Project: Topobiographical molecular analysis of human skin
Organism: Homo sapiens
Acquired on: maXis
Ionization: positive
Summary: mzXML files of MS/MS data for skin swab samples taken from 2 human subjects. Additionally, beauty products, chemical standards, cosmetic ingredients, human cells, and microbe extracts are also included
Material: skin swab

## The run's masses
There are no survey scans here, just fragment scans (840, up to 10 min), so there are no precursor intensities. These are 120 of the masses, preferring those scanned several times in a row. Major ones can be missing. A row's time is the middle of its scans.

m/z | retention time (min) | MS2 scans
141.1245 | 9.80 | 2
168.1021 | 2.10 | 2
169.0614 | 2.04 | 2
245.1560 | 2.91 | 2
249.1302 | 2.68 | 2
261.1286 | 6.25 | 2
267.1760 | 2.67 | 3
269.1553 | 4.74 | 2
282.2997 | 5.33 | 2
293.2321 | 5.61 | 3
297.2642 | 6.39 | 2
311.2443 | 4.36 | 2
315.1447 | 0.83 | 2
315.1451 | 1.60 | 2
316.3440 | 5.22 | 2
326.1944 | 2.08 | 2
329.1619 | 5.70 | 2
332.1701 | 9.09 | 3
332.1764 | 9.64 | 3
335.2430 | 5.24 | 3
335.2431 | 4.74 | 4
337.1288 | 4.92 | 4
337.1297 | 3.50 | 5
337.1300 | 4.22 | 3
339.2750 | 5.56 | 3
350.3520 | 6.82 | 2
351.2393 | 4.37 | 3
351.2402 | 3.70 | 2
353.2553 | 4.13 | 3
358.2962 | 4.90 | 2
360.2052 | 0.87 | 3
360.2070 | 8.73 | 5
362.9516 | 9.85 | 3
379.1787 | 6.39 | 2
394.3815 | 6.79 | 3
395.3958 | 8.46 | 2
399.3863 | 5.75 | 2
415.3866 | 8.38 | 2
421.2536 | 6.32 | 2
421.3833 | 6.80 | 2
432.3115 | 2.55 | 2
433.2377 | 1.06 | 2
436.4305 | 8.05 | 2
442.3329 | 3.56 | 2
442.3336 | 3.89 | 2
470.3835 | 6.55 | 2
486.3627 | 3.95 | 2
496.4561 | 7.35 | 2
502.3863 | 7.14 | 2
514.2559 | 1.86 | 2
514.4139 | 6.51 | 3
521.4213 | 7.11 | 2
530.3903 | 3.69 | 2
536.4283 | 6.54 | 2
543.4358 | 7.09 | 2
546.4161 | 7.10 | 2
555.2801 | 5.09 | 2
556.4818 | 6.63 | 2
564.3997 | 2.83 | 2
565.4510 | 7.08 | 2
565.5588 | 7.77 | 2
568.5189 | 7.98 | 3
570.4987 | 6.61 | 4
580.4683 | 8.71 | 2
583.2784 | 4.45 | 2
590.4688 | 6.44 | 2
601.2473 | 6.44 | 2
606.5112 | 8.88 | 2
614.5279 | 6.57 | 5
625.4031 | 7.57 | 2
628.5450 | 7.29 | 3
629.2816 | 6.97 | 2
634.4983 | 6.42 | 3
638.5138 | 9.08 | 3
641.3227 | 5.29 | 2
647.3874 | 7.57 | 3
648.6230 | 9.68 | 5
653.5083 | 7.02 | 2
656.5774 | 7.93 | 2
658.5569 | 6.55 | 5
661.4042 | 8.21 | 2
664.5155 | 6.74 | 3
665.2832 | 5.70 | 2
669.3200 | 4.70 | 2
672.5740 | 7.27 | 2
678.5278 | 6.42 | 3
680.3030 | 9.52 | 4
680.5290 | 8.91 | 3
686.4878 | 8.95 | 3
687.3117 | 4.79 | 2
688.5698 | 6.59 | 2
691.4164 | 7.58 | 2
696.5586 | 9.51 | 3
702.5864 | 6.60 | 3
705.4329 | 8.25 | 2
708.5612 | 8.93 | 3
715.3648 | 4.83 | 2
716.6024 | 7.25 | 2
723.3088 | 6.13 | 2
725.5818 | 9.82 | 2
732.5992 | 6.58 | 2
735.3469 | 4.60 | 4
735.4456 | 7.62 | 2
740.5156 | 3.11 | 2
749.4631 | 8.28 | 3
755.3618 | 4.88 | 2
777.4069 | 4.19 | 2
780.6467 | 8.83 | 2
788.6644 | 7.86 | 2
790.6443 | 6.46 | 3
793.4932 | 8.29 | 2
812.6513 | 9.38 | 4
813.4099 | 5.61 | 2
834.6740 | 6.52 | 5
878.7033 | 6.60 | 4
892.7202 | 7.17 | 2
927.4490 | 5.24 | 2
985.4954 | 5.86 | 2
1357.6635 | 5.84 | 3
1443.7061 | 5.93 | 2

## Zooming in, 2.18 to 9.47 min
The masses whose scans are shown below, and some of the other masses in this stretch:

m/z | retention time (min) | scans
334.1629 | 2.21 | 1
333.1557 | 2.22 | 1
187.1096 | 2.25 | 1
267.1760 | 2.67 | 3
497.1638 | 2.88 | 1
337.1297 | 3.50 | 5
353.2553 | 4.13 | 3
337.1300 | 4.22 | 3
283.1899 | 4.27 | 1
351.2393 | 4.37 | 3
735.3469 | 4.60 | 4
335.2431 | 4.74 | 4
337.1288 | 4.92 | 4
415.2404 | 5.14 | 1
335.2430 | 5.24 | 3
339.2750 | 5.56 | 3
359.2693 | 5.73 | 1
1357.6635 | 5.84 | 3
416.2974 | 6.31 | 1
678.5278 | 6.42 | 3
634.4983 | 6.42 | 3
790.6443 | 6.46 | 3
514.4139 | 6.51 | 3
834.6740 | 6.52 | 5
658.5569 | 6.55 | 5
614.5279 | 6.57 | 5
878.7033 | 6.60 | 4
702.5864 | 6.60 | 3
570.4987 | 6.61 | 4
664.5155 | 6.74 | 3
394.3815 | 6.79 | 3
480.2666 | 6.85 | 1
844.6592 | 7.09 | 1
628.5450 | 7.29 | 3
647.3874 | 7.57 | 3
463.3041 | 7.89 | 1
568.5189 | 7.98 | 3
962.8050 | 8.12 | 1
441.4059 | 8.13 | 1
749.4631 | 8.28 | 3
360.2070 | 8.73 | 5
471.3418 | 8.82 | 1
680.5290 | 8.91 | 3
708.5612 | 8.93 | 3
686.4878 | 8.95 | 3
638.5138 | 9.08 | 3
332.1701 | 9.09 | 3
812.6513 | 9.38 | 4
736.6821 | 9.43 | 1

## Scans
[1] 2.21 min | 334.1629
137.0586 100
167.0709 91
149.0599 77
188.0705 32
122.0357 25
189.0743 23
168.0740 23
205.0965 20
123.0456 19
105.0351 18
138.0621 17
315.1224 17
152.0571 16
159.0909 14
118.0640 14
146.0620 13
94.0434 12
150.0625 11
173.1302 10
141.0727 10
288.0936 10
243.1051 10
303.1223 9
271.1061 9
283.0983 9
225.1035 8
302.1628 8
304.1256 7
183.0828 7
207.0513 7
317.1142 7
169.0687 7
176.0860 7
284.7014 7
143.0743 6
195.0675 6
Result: Probably not a sample metabolite as such: calcium adduct ion, CaC12H31O6Na+. (p = 0.51)

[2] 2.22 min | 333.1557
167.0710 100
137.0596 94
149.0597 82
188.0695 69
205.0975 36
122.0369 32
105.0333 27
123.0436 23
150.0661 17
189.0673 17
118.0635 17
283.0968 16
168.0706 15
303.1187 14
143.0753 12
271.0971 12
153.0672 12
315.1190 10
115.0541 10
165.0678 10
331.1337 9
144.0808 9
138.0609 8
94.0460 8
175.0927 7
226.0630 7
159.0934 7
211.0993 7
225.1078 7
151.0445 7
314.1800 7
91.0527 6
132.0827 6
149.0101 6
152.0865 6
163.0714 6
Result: Ion formula probably C15H25O8+. This scan alone may not settle the call. (p = 0.74).
Fragment ions: 167.0710 C9H11O3+ (loss of C6H14O5); 165.0678 C13H9+; 153.0672 C12H9+; 149.0597 C9H9O2+; 137.0596 C8H9O2+ (loss of C7H16O6); 123.0436 C7H7O2+; 115.0541 C9H7+; 105.0333 C7H5O+; 91.0527 C7H7+

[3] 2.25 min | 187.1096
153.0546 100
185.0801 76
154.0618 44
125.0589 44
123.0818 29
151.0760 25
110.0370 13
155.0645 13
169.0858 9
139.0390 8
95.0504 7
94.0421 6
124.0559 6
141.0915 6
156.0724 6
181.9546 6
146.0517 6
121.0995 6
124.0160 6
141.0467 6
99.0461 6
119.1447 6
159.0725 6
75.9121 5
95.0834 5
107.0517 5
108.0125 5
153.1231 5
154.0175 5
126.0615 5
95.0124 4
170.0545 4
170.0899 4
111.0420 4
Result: Ion formula probably C13H15O+. May be an in-source fragment. Much of the strong signal is not assigned to this ion.

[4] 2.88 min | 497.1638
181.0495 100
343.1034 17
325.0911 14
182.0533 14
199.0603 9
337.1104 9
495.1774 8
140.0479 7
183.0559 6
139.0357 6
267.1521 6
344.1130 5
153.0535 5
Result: Ion C23H29O12+, likely [M+H]+ of C23H28O12; structure open. (p = 0.92). Class: Tannins.
Fragment ions: 343.1034 C15H19O9+ (loss of C8H10O3); 337.1104 C13H21O10+ (loss of C10H8O2); 325.0911 C15H17O8+ (loss of C8H12O4); 199.0603 C9H11O5+; 181.0495 C9H9O4+; 153.0535 C8H9O3+

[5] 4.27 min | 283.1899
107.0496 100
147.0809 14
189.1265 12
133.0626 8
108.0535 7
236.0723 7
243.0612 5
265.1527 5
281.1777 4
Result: Ion formula probably C16H27O4+. (p = 0.58).
Fragment ions: 189.1265 C13H17O+; 147.0809 C10H11O+; 133.0626 C9H9O+; 107.0496 C7H7O+ (loss of C9H20O3)

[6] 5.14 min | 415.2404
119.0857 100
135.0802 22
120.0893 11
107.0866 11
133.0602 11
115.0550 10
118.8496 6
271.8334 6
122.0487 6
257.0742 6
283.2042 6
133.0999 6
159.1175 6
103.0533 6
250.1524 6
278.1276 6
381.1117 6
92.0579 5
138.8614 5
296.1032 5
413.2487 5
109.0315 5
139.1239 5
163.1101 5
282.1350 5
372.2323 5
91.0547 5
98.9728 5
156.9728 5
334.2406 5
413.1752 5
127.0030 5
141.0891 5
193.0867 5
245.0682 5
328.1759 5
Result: Ion formula probably C27H31N2O2+. (p = 0.75).
Fragment ions: 372.2323 C26H30NO+ (loss of HNCO); 283.2042 C20H27O+ (loss of C7H4N2O); 245.0682 C16H9N2O+ (loss of C11H22O); 163.1101 C11H15O+; 159.1175 C12H15+; 141.0891 C8H13O2+; 139.1239 C8H15N2+; 135.0802 C9H11O+; 133.0999 C10H13+; 119.0857 C9H11+; 115.0550 C9H7+; 107.0866 C8H11+; 103.0533 C8H7+; 91.0547 C7H7+

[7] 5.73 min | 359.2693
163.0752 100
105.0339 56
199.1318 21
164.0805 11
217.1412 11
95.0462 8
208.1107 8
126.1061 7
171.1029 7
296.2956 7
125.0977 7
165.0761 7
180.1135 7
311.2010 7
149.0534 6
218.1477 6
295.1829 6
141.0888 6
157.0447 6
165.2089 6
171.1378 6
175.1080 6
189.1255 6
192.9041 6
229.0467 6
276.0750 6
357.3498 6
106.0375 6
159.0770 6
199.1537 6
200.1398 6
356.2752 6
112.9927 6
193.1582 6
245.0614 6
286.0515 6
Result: Ion formula probably C22H35N2O2+. (p = 0.69).
Fragment ions: 193.1582 C13H21O+ (loss of C9H14N2O); 189.1255 C13H17O+ (loss of C9H18N2O); 171.1378 C10H19O2+ (loss of C12H16N2); 163.0752 C10H11O2+ (loss of C12H24N2); 141.0888 C8H13O2+; 105.0339 C7H5O+

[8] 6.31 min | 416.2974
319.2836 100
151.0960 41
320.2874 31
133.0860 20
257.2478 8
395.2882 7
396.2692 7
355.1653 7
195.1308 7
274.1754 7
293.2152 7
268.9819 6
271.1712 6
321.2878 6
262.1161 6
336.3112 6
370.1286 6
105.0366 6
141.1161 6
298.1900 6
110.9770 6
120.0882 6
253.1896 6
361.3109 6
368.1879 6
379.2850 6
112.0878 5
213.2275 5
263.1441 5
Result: Ion formula C20H43NNaO6+; adduct and structure open. Another ion of the same compound would help confirm this. (p = 0.96).
Fragment ions: 319.2836 C18H39O4+ (loss of C2H4NNaO2); 257.2478 C16H33O2+ (loss of C4H10NNaO4); 151.0960 C6H15O4+; 133.0860 C6H13O3+

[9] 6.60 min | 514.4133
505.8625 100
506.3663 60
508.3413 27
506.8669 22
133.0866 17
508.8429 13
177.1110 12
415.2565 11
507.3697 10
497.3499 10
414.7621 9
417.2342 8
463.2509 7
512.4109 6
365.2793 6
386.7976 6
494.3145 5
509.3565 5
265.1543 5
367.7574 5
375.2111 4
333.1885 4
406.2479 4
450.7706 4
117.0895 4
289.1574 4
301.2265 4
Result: Ion formula probably C26H58NO8+. The selected precursor is its M+2 isotope peak.

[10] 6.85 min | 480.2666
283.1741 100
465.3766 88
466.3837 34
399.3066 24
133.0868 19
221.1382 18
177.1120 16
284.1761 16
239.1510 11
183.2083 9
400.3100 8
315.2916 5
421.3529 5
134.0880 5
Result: Ion formula probably C21H44NaO8S+. The selected precursor is its M+1 isotope peak. (p = 0.57)

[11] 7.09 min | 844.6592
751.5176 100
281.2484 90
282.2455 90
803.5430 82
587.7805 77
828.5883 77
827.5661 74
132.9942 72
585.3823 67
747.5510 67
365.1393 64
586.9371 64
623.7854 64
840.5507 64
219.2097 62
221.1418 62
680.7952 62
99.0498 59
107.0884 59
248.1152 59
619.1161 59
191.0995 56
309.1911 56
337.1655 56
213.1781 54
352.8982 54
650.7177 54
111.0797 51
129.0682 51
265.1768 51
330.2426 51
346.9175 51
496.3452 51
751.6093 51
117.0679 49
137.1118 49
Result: Ion formula C46H90N3O10+; adduct and structure open. Another ion of the same compound would help confirm this.

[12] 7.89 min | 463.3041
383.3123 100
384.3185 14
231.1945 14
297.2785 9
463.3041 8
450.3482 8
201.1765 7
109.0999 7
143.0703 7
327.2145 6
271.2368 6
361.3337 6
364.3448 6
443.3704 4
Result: Ion formula C27H43O6+; adduct and structure open. This scan alone may not settle the call.

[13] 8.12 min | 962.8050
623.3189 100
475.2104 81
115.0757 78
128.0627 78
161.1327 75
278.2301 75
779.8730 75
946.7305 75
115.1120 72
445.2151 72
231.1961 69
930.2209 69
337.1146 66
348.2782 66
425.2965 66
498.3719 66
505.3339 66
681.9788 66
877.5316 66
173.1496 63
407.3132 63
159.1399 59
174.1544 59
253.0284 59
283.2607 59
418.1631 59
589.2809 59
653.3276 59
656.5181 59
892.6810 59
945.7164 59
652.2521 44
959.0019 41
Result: Ion formula probably C62H108NO6+. This scan alone may not settle the call.

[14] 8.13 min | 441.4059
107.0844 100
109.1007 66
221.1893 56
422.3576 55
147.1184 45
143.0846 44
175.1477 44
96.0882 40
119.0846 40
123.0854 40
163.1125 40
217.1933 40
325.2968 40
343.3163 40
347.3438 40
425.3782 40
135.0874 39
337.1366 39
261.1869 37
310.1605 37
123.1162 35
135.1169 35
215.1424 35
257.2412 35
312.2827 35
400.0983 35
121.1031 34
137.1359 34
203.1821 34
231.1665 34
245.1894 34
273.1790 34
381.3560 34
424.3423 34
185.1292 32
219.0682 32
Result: Ion formula probably C31H53O+. This scan alone may not settle the call.

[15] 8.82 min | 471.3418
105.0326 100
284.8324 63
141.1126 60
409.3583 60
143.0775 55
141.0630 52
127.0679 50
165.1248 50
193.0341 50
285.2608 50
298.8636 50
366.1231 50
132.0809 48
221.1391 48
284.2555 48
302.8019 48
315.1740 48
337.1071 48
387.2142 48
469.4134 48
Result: Ion formula probably C28H48NaO4+. Another ion of the same compound would help confirm this.

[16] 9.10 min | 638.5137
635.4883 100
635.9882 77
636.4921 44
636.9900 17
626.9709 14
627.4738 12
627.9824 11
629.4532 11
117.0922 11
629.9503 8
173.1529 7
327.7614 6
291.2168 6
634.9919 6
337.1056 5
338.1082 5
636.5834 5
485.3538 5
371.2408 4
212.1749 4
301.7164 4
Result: Ion formula probably C34H72NO9+. This scan alone may not settle the call. Much of the strong signal is not assigned to this ion.

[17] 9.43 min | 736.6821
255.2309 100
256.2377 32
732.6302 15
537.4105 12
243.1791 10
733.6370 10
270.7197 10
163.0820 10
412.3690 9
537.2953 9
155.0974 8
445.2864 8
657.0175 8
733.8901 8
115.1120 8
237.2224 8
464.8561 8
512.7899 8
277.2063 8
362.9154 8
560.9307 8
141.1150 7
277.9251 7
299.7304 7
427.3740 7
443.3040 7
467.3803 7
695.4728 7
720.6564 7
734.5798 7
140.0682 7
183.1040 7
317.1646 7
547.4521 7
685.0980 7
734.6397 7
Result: Ion formula probably C46H90NO5+. (p = 0.58).
Fragment ions: 427.3740 C26H51O4+; 255.2309 C16H31O2+; 237.2224 C16H29O+; 140.0682 C7H10NO2+; 115.1120 C7H15O+

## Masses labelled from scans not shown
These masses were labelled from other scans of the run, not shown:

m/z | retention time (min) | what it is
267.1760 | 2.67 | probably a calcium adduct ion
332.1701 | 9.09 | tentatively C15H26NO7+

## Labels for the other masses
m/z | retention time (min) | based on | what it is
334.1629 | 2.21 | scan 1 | probably a calcium adduct ion
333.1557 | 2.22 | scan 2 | tentatively C15H25O8+
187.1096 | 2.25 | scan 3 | tentatively C13H15O+ (the spectrum may be mixed)
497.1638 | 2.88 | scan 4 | probably C23H28O12 [M+H]+
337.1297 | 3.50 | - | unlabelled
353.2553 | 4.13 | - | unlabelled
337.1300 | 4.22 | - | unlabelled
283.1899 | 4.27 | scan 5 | tentatively C16H27O4+
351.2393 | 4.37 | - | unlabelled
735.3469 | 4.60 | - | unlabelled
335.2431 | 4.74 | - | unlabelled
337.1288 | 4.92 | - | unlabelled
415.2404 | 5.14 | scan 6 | tentatively C27H31N2O2+
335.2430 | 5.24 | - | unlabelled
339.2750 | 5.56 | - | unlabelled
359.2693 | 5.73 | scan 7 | tentatively C22H35N2O2+
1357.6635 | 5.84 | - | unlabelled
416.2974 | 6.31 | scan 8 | probably C20H43NNaO6+
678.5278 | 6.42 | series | probably a PEG-type polymer or detergent, one of a series with steps of C2H4O
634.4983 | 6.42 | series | probably a PEG-type polymer or detergent, one of a series with steps of C2H4O
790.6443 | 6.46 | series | probably a PEG-type polymer or detergent, one of a series with steps of C2H4O
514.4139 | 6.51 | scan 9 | perhaps an isotope peak of C26H58NO8+, in a PEG-type series, so probably a contaminant
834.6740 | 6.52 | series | probably a PEG-type polymer or detergent, one of a series with steps of C2H4O
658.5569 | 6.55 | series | probably a PEG-type polymer or detergent, one of a series with steps of C2H4O
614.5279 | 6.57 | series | probably a PEG-type polymer or detergent, one of a series with steps of C2H4O
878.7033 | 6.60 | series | probably a PEG-type polymer or detergent, one of a series with steps of C2H4O
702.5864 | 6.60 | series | probably a PEG-type polymer or detergent, one of a series with steps of C2H4O
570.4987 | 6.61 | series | probably a PEG-type polymer or detergent, one of a series with steps of C2H4O
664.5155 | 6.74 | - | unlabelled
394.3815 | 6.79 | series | probably a PEG-type polymer or detergent, one of a series with steps of C2H4O
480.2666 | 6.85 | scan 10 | perhaps an isotope peak of C21H44NaO8S+
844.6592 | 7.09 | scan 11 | probably C46H90N3O10+
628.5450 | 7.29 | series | probably a PEG-type polymer or detergent, one of a series with steps of C2H4O
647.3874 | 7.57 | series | probably a PEG-type polymer or detergent, one of a series with steps of C2H4O
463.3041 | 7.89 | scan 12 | probably C27H43O6+
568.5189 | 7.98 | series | probably a PEG-type polymer or detergent, one of a series with steps of C2H4O
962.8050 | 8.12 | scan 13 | tentatively C62H108NO6+
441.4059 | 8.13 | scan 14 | tentatively C31H53O+
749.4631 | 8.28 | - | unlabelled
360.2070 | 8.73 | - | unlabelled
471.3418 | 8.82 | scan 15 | tentatively C28H48NaO4+
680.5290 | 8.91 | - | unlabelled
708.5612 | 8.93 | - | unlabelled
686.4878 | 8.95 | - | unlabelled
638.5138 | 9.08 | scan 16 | tentatively C34H72NO9+ (the spectrum may be mixed)
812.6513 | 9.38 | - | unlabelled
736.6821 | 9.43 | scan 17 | tentatively C46H90NO5+